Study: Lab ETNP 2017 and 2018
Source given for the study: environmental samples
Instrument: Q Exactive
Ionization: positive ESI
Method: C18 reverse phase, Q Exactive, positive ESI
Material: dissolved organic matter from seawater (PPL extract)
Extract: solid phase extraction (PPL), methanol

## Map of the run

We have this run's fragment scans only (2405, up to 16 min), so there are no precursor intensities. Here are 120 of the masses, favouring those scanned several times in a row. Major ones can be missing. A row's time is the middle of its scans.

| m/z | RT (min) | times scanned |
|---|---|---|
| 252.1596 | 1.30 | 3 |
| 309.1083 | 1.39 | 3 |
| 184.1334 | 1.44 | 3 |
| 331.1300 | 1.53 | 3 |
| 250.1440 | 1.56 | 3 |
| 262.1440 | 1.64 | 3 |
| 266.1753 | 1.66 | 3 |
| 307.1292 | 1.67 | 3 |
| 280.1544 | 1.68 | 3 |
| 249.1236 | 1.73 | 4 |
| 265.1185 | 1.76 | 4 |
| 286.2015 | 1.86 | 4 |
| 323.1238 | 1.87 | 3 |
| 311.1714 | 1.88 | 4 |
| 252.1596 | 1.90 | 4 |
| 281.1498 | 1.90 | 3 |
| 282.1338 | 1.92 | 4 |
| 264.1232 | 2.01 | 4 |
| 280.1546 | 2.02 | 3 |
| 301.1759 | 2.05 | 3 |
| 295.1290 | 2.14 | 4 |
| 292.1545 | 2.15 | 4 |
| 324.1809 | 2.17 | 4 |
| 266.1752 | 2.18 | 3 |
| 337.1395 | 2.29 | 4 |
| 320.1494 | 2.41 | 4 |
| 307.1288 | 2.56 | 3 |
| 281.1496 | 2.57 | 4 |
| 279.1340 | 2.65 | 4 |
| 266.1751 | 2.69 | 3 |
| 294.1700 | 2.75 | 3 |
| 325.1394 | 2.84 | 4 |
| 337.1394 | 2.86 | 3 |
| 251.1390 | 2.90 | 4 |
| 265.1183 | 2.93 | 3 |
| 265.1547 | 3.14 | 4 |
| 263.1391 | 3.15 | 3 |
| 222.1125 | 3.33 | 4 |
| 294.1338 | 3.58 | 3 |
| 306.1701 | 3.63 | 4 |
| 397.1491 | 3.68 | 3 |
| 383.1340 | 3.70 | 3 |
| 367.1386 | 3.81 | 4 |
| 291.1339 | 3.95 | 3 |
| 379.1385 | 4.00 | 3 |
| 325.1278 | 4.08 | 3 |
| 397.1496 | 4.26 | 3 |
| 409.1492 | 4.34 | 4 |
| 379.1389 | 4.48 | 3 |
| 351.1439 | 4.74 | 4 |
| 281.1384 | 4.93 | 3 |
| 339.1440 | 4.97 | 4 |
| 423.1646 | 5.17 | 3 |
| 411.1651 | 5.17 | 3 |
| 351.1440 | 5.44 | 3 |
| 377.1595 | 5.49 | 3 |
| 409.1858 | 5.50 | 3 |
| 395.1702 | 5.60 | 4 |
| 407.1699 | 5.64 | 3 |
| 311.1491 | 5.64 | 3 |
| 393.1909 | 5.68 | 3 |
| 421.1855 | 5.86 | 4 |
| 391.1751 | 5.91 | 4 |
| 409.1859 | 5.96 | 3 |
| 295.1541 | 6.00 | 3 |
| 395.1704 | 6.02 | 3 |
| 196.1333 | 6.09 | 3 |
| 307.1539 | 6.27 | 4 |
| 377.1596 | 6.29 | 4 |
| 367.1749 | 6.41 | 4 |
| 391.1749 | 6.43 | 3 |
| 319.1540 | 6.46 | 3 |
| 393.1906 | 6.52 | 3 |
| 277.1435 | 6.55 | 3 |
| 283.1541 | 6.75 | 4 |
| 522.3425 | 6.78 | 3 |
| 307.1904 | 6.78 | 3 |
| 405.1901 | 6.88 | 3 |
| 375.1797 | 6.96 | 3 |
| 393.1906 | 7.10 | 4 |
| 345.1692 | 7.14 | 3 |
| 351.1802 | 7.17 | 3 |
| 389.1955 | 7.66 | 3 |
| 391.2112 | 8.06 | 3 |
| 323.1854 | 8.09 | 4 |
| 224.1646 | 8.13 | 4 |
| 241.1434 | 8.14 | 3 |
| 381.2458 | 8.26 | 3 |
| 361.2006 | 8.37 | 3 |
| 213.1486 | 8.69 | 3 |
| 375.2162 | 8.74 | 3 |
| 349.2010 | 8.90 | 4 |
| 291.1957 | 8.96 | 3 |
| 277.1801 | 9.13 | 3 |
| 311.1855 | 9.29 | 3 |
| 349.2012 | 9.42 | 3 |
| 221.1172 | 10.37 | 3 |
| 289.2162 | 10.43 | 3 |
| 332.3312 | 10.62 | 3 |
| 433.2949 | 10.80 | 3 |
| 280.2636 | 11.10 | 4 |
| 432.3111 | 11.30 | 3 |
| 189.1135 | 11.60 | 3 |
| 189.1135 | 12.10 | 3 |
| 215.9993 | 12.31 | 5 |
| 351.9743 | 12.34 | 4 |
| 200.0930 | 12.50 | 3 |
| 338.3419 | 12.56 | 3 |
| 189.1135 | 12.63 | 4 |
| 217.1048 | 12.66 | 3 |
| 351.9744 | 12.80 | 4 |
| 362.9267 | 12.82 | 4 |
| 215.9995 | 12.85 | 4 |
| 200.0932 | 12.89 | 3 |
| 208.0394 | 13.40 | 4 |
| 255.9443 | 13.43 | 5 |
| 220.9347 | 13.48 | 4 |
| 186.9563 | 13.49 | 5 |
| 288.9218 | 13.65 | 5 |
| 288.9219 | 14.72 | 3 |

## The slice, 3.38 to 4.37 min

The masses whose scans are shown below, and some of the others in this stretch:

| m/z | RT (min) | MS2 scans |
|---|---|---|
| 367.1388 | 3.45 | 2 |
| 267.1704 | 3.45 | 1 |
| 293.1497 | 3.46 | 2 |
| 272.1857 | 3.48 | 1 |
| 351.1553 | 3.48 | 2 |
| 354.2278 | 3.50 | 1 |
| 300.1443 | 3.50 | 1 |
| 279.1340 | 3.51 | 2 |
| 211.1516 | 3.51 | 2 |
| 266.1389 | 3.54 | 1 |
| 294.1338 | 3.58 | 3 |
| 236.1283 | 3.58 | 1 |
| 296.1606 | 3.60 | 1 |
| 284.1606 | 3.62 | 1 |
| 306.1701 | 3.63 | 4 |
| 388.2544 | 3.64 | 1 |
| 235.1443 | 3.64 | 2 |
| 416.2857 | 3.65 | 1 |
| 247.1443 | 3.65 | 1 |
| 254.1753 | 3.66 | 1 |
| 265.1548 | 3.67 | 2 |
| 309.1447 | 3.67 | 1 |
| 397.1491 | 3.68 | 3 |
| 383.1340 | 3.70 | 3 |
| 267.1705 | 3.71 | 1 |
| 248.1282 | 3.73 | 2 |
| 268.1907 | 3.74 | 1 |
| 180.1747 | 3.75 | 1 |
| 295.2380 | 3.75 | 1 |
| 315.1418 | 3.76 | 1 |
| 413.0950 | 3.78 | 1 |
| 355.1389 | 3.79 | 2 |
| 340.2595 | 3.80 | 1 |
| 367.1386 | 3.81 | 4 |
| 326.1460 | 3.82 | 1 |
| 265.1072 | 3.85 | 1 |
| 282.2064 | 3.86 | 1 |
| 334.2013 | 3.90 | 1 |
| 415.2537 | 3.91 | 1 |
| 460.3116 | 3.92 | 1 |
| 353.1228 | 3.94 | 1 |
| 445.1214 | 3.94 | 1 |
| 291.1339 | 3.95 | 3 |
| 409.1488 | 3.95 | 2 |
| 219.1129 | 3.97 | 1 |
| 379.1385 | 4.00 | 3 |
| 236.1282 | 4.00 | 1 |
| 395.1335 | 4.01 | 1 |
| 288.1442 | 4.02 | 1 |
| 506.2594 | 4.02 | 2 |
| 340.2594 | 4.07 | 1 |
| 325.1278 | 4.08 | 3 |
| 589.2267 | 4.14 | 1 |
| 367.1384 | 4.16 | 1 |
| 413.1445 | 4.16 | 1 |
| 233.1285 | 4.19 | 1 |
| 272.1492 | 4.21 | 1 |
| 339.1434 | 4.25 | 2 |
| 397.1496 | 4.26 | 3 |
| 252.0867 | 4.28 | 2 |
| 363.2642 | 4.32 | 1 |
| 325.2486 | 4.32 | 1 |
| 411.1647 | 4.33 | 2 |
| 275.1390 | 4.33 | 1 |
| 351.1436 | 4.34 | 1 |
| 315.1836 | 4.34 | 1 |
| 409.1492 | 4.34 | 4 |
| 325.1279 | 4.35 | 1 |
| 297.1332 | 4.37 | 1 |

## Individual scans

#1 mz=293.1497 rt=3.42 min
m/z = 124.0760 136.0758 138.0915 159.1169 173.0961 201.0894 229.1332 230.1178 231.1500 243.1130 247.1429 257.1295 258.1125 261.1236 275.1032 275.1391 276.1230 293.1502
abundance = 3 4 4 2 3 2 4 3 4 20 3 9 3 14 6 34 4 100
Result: Ion formula C15H21N2O4+; adduct and structure open.
Annotated peaks:
  m/z 124.0760 C7H10NO+
  m/z 136.0758 C8H10NO+
  m/z 138.0915 C8H12NO+
  m/z 159.1169 C12H15+
  m/z 173.0961 C12H13O+
  m/z 229.1332 C14H17N2O+
  m/z 230.1178 C14H16NO2+
  m/z 231.1500 C14H19N2O+
  m/z 243.1130 C14H15N2O2+
  m/z 257.1295 C15H17N2O2+
  m/z 258.1125 C15H16NO3+
  m/z 261.1236 C14H17N2O3+
  m/z 275.1391 C15H19N2O3+
  m/z 276.1230 C15H18NO4+
  m/z 293.1502 precursor

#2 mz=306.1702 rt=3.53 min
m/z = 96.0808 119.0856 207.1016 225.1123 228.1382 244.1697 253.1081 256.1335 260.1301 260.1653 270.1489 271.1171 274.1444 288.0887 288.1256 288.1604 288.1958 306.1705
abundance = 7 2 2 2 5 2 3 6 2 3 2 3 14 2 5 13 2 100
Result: C17H24NO4+; most likely C17H23NO4 as [M+H]+. No structure assigned.
Annotated peaks:
  m/z 96.0808 C6H10N+
  m/z 119.0856 C9H11+
  m/z 207.1016 C12H15O3+
  m/z 225.1123 C12H17O4+
  m/z 228.1382 C15H18NO+
  m/z 244.1697 C16H22NO+
  m/z 256.1335 C16H18NO2+
  m/z 260.1653 C16H22NO2+
  m/z 270.1489 C17H20NO2+
  m/z 274.1444 C16H20NO3+
  m/z 288.1604 C17H22NO3+
  m/z 306.1705 precursor

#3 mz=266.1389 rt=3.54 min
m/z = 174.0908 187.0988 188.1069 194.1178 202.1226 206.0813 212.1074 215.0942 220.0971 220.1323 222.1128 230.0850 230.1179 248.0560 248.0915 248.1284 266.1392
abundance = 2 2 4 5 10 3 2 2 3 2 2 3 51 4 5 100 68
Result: Ion formula C14H20NO4+; adduct and structure open.
Annotated peaks:
  m/z 194.1178 C11H16NO2+
  m/z 202.1226 C13H16NO+
  m/z 230.1179 C14H16NO2+
  m/z 248.1284 C14H18NO3+
  m/z 266.1392 precursor

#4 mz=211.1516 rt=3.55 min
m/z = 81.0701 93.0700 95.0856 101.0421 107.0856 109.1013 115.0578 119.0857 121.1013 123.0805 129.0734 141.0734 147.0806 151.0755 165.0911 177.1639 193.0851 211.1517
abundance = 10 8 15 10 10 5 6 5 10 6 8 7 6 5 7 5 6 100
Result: Ion formula C13H23S+; adduct and structure open.
Annotated peaks:
  m/z 81.0701 C6H9+
  m/z 93.0700 C7H9+
  m/z 95.0856 C7H11+
  m/z 101.0421 C5H9S+
  m/z 107.0856 C8H11+
  m/z 109.1013 C8H13+
  m/z 115.0578 C6H11S+
  m/z 119.0857 C9H11+
  m/z 129.0734 C7H13S+
  m/z 141.0734 C8H13S+
  m/z 177.1639 C13H21+
  m/z 211.1517 precursor

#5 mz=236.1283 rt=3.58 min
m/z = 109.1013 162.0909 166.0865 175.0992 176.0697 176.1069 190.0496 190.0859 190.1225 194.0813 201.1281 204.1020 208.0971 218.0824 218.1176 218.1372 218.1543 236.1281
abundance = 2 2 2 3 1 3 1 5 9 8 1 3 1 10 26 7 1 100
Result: Ion formula C13H18NO3+; adduct and structure open.
Annotated peaks:
  m/z 109.1013 C8H13+
  m/z 162.0909 C10H12NO+
  m/z 166.0865 C9H12NO2+
  m/z 175.0992 C11H13NO+•
  m/z 176.1069 C11H14NO+
  m/z 190.0859 C11H12NO2+
  m/z 190.1225 C12H16NO+
  m/z 194.0813 C10H12NO3+
  m/z 204.1020 C12H14NO2+
  m/z 208.0971 C11H14NO3+
  m/z 218.1176 C13H16NO2+
  m/z 236.1281 precursor

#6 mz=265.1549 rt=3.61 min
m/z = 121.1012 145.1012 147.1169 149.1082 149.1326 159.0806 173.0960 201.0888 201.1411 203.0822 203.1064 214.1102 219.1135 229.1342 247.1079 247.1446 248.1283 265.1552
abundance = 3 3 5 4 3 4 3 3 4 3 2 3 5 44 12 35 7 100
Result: Ion formula C14H21N2O3+; adduct and structure open.
Annotated peaks:
  m/z 147.1169 C11H15+
  m/z 149.1082 C9H13N2+
  m/z 149.1326 C11H17+
  m/z 159.0806 C11H11O+
  m/z 173.0960 C12H13O+
  m/z 203.0822 C11H11N2O2+
  m/z 203.1064 C13H15O2+
  m/z 219.1135 C12H15N2O2+
  m/z 229.1342 C14H17N2O+
  m/z 247.1446 C14H19N2O2+
  m/z 248.1283 C14H18NO3+
  m/z 265.1552 precursor

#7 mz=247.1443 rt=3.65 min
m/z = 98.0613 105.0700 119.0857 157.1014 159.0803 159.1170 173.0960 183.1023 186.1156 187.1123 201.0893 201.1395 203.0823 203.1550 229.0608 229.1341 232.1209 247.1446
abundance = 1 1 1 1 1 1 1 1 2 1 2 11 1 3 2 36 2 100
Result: Ion formula C14H19N2O2+; adduct and structure open.
Annotated peaks:
  m/z 201.1395 C13H17N2+
  m/z 203.1550 C13H19N2+
  m/z 229.1341 C14H17N2O+
  m/z 247.1446 precursor

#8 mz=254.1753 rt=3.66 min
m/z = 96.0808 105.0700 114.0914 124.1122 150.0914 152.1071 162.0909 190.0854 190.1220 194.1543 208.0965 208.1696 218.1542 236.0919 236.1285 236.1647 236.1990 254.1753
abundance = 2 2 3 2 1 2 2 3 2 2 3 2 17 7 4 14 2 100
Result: C14H24NO3+; most likely C14H23NO3 as [M+H]+. No structure assigned.
Annotated peaks:
  m/z 96.0808 C6H10N+
  m/z 105.0700 C8H9+
  m/z 114.0914 C6H12NO+
  m/z 124.1122 C8H14N+
  m/z 150.0914 C9H12NO+
  m/z 152.1071 C9H14NO+
  m/z 190.1220 C12H16NO+
  m/z 194.1543 C12H20NO+
  m/z 208.1696 C13H22NO+
  m/z 218.1542 C14H20NO+
  m/z 236.1647 C14H22NO2+
  m/z 254.1753 precursor

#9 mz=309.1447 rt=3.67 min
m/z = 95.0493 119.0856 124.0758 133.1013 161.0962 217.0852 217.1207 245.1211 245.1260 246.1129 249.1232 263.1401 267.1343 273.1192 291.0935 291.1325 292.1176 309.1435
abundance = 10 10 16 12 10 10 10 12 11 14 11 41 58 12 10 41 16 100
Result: Ion formula C15H21N2O5+; adduct and structure open.
Annotated peaks:
  m/z 95.0493 C6H7O+
  m/z 119.0856 C9H11+
  m/z 124.0758 C7H10NO+
  m/z 161.0962 C11H13O+
  m/z 217.0852 C13H13O3+
  m/z 246.1129 C14H16NO3+
  m/z 249.1232 C13H17N2O3+
  m/z 263.1401 C14H19N2O3+
  m/z 267.1343 C13H19N2O4+
  m/z 292.1176 C15H18NO5+
  m/z 309.1435 precursor

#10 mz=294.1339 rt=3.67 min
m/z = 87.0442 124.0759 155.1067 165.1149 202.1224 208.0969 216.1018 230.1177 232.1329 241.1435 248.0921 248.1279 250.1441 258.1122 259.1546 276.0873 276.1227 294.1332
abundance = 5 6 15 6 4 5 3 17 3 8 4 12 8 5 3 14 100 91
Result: C15H20NO5+; most likely C15H19NO5 as [M+H]+. No structure assigned.
Annotated peaks:
  m/z 87.0442 C4H7O2+
  m/z 124.0759 C7H10NO+
  m/z 155.1067 C9H15O2+
  m/z 208.0969 C11H14NO3+
  m/z 230.1177 C14H16NO2+
  m/z 248.1279 C14H18NO3+
  m/z 250.1441 C14H20NO3+
  m/z 258.1122 C15H16NO3+
  m/z 276.1227 C15H18NO4+
  m/z 294.1332 precursor

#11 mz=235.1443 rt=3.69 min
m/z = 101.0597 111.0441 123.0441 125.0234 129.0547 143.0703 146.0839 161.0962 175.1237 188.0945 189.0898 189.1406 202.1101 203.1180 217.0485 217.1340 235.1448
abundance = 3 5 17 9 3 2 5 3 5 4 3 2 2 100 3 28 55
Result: C13H19N2O2+; most likely C13H18N2O2 as [M+H]+. No structure assigned.
Annotated peaks:
  m/z 111.0441 C6H7O2+
  m/z 123.0441 C7H7O2+
  m/z 175.1237 C11H15N2+
  m/z 203.1180 C12H15N2O+
  m/z 217.1340 C13H17N2O+
  m/z 235.1448 precursor

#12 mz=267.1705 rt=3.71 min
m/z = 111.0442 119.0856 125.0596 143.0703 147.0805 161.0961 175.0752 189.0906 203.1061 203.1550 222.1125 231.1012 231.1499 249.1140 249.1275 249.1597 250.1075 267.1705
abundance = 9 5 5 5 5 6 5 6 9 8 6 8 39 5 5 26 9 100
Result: Ion formula C14H23N2O3+; adduct and structure open.
Annotated peaks:
  m/z 111.0442 C6H7O2+
  m/z 119.0856 C9H11+
  m/z 125.0596 C7H9O2+
  m/z 143.0703 C7H11O3+
  m/z 147.0805 C10H11O+
  m/z 161.0961 C11H13O+
  m/z 175.0752 C11H11O2+
  m/z 189.0906 C12H13O2+
  m/z 203.1061 C13H15O2+
  m/z 203.1550 C13H19N2+
  m/z 222.1125 C12H16NO3+
  m/z 231.1499 C14H19N2O+
  m/z 249.1597 C14H21N2O2+
  m/z 267.1705 precursor

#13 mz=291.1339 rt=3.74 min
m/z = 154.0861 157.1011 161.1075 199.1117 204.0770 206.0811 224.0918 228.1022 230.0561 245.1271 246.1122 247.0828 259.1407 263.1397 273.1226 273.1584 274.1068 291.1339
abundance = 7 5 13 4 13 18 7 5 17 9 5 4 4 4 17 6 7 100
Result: Ion formula C15H19N2O4+; adduct and structure open.
Annotated peaks:
  m/z 154.0861 C8H12NO2+
  m/z 157.1011 C12H13+
  m/z 161.1075 C10H13N2+
  m/z 199.1117 C14H15O+
  m/z 206.0811 C11H12NO3+
  m/z 224.0918 C11H14NO4+
  m/z 228.1022 C14H14NO2+
  m/z 246.1122 C14H16NO3+
  m/z 263.1397 C14H19N2O3+
  m/z 273.1226 C15H17N2O3+
  m/z 274.1068 C15H16NO4+
  m/z 291.1339 precursor

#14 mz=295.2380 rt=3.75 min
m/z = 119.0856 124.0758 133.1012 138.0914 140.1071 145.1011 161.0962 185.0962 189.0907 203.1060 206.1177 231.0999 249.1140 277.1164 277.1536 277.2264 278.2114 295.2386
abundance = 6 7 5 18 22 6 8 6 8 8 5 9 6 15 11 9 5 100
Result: Ion formula probably C17H31N2O2+.

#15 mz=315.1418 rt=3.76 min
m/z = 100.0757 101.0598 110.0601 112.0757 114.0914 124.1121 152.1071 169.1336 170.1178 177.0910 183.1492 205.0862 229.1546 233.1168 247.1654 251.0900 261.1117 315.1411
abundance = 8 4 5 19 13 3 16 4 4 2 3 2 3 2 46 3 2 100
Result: Fragments with one fitting formula: 170.1178 C9H16NO2+, 169.1336 C9H17N2O+, 152.1071 C9H14NO+, 124.1121 C8H14N+, 114.0914 C6H12NO+, 112.0757 C6H10NO+, 110.0601 C6H8NO+, 101.0598 C5H9O2+, 100.0757 C5H10NO+.

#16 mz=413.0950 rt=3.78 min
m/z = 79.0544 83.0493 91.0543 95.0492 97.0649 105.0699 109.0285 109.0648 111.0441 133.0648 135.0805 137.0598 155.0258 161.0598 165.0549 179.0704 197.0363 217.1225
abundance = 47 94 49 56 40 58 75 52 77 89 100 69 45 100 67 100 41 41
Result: Fragments with one fitting formula: 137.0598 C8H9O2+, 135.0805 C9H11O+, 111.0441 C6H7O2+, 109.0648 C7H9O+, 109.0285 C6H5O2+, 105.0699 C8H9+, 97.0649 C6H9O+, 95.0492 C6H7O+, 91.0543 C7H7+, 83.0493 C5H7O+, 79.0544 C6H7+. Commonly read as 91.0543 (benzyl or tropylium), though other structures fit.

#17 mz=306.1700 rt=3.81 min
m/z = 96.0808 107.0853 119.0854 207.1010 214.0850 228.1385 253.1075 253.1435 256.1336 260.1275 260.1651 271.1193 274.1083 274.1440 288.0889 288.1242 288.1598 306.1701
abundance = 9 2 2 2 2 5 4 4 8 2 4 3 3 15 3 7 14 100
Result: C17H24NO4+; most likely C17H23NO4 as [M+H]+. No structure assigned.
Annotated peaks:
  m/z 96.0808 C6H10N+
  m/z 107.0853 C8H11+
  m/z 119.0854 C9H11+
  m/z 207.1010 C12H15O3+
  m/z 228.1385 C15H18NO+
  m/z 253.1435 C14H21O4+
  m/z 256.1336 C16H18NO2+
  m/z 260.1275 C15H18NO3+
  m/z 260.1651 C16H22NO2+
  m/z 274.1440 C16H20NO3+
  m/z 288.1598 C17H22NO3+
  m/z 306.1701 precursor

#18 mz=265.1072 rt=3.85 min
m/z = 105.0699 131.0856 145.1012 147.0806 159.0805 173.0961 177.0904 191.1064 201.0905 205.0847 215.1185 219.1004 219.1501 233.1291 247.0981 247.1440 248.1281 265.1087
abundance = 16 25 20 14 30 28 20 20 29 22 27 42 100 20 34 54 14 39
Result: Losses from the precursor: CH2O2 + H2O to 201.0905, C2H2O3 to 191.1064. Fragments with one fitting formula: 131.0856 C10H11+, 105.0699 C8H9+.

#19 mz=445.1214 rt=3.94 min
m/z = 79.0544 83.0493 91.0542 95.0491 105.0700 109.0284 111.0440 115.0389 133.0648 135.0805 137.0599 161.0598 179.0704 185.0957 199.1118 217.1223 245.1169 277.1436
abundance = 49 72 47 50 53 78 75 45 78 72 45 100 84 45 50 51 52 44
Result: Fragments with one fitting formula: 137.0599 C8H9O2+, 135.0805 C9H11O+, 115.0389 C5H7O3+, 111.0440 C6H7O2+, 109.0284 C6H5O2+, 105.0700 C8H9+, 95.0491 C6H7O+, 91.0542 C7H7+, 83.0493 C5H7O+, 79.0544 C6H7+. Commonly read as 91.0542 (benzyl or tropylium), though other structures fit.

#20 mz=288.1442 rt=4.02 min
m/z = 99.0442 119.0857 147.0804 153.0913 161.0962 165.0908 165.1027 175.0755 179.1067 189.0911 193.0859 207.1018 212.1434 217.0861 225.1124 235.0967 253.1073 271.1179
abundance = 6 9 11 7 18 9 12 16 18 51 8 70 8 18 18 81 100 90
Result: C13H22NO6+; most likely C13H18O6 as [M+NH4]+. No structure assigned.
Annotated peaks:
  m/z 99.0442 C5H7O2+
  m/z 119.0857 C9H11+
  m/z 147.0804 C10H11O+
  m/z 153.0913 C9H13O2+
  m/z 161.0962 C11H13O+
  m/z 165.0908 C10H13O2+
  m/z 175.0755 C11H11O2+
  m/z 179.1067 C11H15O2+
  m/z 189.0911 C12H13O2+
  m/z 193.0859 C11H13O3+
  m/z 207.1018 C12H15O3+
  m/z 217.0861 C13H13O3+
  m/z 225.1124 C12H17O4+
  m/z 235.0967 C13H15O4+
  m/z 253.1073 C13H17O5+
  m/z 271.1179 C13H19O6+

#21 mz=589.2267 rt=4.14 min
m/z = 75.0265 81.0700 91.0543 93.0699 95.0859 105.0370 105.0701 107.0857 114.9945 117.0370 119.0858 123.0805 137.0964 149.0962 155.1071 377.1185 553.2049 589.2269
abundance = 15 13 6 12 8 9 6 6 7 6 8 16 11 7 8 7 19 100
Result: Losses from the precursor: 2 H2O to 553.2049. Fragments with one fitting formula: 155.1071 C9H15O2+, 149.0962 C10H13O+, 137.0964 C9H13O+, 123.0805 C8H11O+, 119.0858 C9H11+, 107.0857 C8H11+, 105.0701 C8H9+, 95.0859 C7H11+, 93.0699 C7H9+, 91.0543 C7H7+, 81.0700 C6H9+. Commonly read as 91.0543 (benzyl or tropylium), though other structures fit. Formula candidates: C34H37O7S+, score 0.21.

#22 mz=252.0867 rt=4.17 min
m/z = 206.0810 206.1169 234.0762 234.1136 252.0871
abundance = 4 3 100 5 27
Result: Ion formula C12H14NO5+; adduct and structure open.
Annotated peaks:
  m/z 206.0810 C11H12NO3+
  m/z 234.0762 C12H12NO4+
  m/z 252.0871 precursor

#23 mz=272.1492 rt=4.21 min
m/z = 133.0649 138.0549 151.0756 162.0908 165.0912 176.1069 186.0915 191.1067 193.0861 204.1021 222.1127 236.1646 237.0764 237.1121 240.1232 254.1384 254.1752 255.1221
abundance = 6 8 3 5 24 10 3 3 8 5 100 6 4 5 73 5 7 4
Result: Ion formula C13H22NO5+; adduct and structure open.
Annotated peaks:
  m/z 133.0649 C9H9O+
  m/z 138.0549 C7H8NO2+
  m/z 162.0908 C10H12NO+
  m/z 165.0912 C10H13O2+
  m/z 176.1069 C11H14NO+
  m/z 193.0861 C11H13O3+
  m/z 204.1021 C12H14NO2+
  m/z 222.1127 C12H16NO3+
  m/z 237.1121 C13H17O4+
  m/z 240.1232 C12H18NO4+
  m/z 254.1384 C13H20NO4+

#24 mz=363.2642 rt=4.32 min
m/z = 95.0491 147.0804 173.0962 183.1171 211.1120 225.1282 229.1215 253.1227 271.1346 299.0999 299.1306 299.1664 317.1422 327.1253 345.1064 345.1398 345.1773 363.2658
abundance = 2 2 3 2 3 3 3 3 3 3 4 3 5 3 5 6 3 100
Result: Likely calcium adduct ion: CaC15H39N4O3+.

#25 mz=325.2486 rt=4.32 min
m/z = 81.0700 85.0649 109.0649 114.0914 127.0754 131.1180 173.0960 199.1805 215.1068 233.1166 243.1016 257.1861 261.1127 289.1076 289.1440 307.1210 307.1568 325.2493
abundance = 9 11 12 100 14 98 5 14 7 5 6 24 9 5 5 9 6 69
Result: Ion formula C18H33N2O3+; adduct and structure open.
Annotated peaks:
  m/z 81.0700 C6H9+
  m/z 85.0649 C5H9O+
  m/z 109.0649 C7H9O+
  m/z 114.0914 C6H12NO+
  m/z 127.0754 C7H11O2+
  m/z 131.1180 C6H15N2O+
  m/z 173.0960 C12H13O+
  m/z 199.1805 C11H23N2O+
  m/z 257.1861 C13H25N2O3+
  m/z 325.2493 precursor

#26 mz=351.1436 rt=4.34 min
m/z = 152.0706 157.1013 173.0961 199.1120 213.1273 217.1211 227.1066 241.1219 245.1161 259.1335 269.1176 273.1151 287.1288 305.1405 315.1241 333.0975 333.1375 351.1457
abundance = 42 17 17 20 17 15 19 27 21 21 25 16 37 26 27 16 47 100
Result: Ion formula probably C18H23O7+.
Annotated peaks:
  m/z 157.1013 C12H13+
  m/z 173.0961 C12H13O+
  m/z 199.1120 C14H15O+
  m/z 213.1273 C15H17O+
  m/z 227.1066 C15H15O2+
  m/z 241.1219 C16H17O2+
  m/z 259.1335 C16H19O3+
  m/z 269.1176 C17H17O3+
  m/z 287.1288 C17H19O4+
  m/z 351.1457 precursor

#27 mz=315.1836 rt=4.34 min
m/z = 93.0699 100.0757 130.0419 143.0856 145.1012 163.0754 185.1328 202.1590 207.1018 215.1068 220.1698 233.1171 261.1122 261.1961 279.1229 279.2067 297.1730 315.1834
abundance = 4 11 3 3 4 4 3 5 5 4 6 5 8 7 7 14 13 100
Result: Losses from the precursor: H2O to 297.1730, HCl to 279.2067. Fragments with one fitting formula: 143.0856 C11H11+, 100.0757 C5H10NO+, 93.0699 C7H9+. Formula candidates: C16H28ClN2O2+, score 0.13.

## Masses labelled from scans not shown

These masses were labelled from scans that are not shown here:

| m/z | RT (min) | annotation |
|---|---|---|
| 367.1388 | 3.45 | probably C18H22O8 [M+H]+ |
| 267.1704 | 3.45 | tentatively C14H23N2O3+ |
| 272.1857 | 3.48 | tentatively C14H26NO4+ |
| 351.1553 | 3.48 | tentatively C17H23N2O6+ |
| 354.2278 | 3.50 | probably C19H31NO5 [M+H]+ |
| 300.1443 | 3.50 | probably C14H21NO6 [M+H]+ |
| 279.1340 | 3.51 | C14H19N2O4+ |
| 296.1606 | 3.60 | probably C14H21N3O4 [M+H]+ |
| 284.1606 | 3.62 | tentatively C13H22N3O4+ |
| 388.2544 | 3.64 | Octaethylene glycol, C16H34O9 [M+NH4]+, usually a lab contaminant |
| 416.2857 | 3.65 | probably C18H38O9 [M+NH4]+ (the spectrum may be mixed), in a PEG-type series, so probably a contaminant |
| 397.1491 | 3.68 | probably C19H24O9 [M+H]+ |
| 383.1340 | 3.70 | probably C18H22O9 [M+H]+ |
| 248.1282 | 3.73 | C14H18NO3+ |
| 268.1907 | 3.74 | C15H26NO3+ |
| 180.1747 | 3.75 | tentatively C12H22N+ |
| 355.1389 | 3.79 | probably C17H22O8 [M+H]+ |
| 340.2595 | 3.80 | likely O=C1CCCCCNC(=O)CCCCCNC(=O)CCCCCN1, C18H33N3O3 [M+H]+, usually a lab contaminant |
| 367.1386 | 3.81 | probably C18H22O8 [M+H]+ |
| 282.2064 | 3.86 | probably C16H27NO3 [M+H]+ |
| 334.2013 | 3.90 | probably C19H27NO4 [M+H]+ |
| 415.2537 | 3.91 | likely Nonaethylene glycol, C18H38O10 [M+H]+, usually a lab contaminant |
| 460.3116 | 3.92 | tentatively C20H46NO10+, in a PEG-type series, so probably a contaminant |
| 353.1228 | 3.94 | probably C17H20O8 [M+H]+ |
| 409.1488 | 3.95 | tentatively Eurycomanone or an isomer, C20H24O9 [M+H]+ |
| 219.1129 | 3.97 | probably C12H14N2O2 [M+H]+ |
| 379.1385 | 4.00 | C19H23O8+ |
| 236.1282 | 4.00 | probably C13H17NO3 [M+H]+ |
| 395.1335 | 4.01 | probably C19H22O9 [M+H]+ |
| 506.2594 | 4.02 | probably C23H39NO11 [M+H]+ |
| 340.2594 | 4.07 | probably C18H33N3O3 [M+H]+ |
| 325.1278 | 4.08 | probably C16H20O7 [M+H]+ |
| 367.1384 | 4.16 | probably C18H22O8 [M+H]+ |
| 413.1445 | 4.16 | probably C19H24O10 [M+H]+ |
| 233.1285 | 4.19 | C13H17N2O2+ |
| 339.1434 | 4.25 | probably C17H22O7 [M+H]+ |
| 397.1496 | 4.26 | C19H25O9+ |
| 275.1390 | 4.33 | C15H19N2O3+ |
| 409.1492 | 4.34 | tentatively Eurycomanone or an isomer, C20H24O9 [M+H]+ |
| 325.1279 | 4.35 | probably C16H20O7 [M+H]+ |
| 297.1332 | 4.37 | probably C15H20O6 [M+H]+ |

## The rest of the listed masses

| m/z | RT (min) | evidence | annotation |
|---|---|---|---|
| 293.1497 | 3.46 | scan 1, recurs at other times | C15H21N2O4+ (perhaps background, or a peak's tail) |
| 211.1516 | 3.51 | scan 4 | C13H23S+ |
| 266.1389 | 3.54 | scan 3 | C14H20NO4+ |
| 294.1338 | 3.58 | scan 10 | probably C15H19NO5 [M+H]+ |
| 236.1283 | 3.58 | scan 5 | C13H18NO3+ |
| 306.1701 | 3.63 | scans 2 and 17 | probably C17H23NO4 [M+H]+ |
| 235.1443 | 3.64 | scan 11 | probably C13H18N2O2 [M+H]+ |
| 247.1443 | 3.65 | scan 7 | C14H19N2O2+ |
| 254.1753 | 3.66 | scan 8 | probably C14H23NO3 [M+H]+ |
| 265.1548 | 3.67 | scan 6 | C14H21N2O3+ |
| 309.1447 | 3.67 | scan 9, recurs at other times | C15H21N2O5+ (perhaps background, or a peak's tail) |
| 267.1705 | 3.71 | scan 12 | C14H23N2O3+ |
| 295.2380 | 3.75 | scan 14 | tentatively C17H31N2O2+ |
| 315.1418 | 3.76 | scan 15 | unknown |
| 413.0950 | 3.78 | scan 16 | unknown |
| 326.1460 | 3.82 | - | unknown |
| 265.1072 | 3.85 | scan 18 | unknown |
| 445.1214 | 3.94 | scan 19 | unknown |
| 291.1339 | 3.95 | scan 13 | C15H19N2O4+ |
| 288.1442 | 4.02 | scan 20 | probably C13H18O6 [M+NH4]+ |
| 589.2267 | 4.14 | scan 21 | unknown |
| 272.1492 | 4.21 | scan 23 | C13H22NO5+ |
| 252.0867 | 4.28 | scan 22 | C12H14NO5+ |
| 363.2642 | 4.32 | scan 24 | probably a calcium adduct ion |
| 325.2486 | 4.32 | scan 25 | C18H33N2O3+ |
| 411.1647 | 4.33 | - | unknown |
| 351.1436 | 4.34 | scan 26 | tentatively C18H23O7+ |
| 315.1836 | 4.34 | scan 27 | unknown |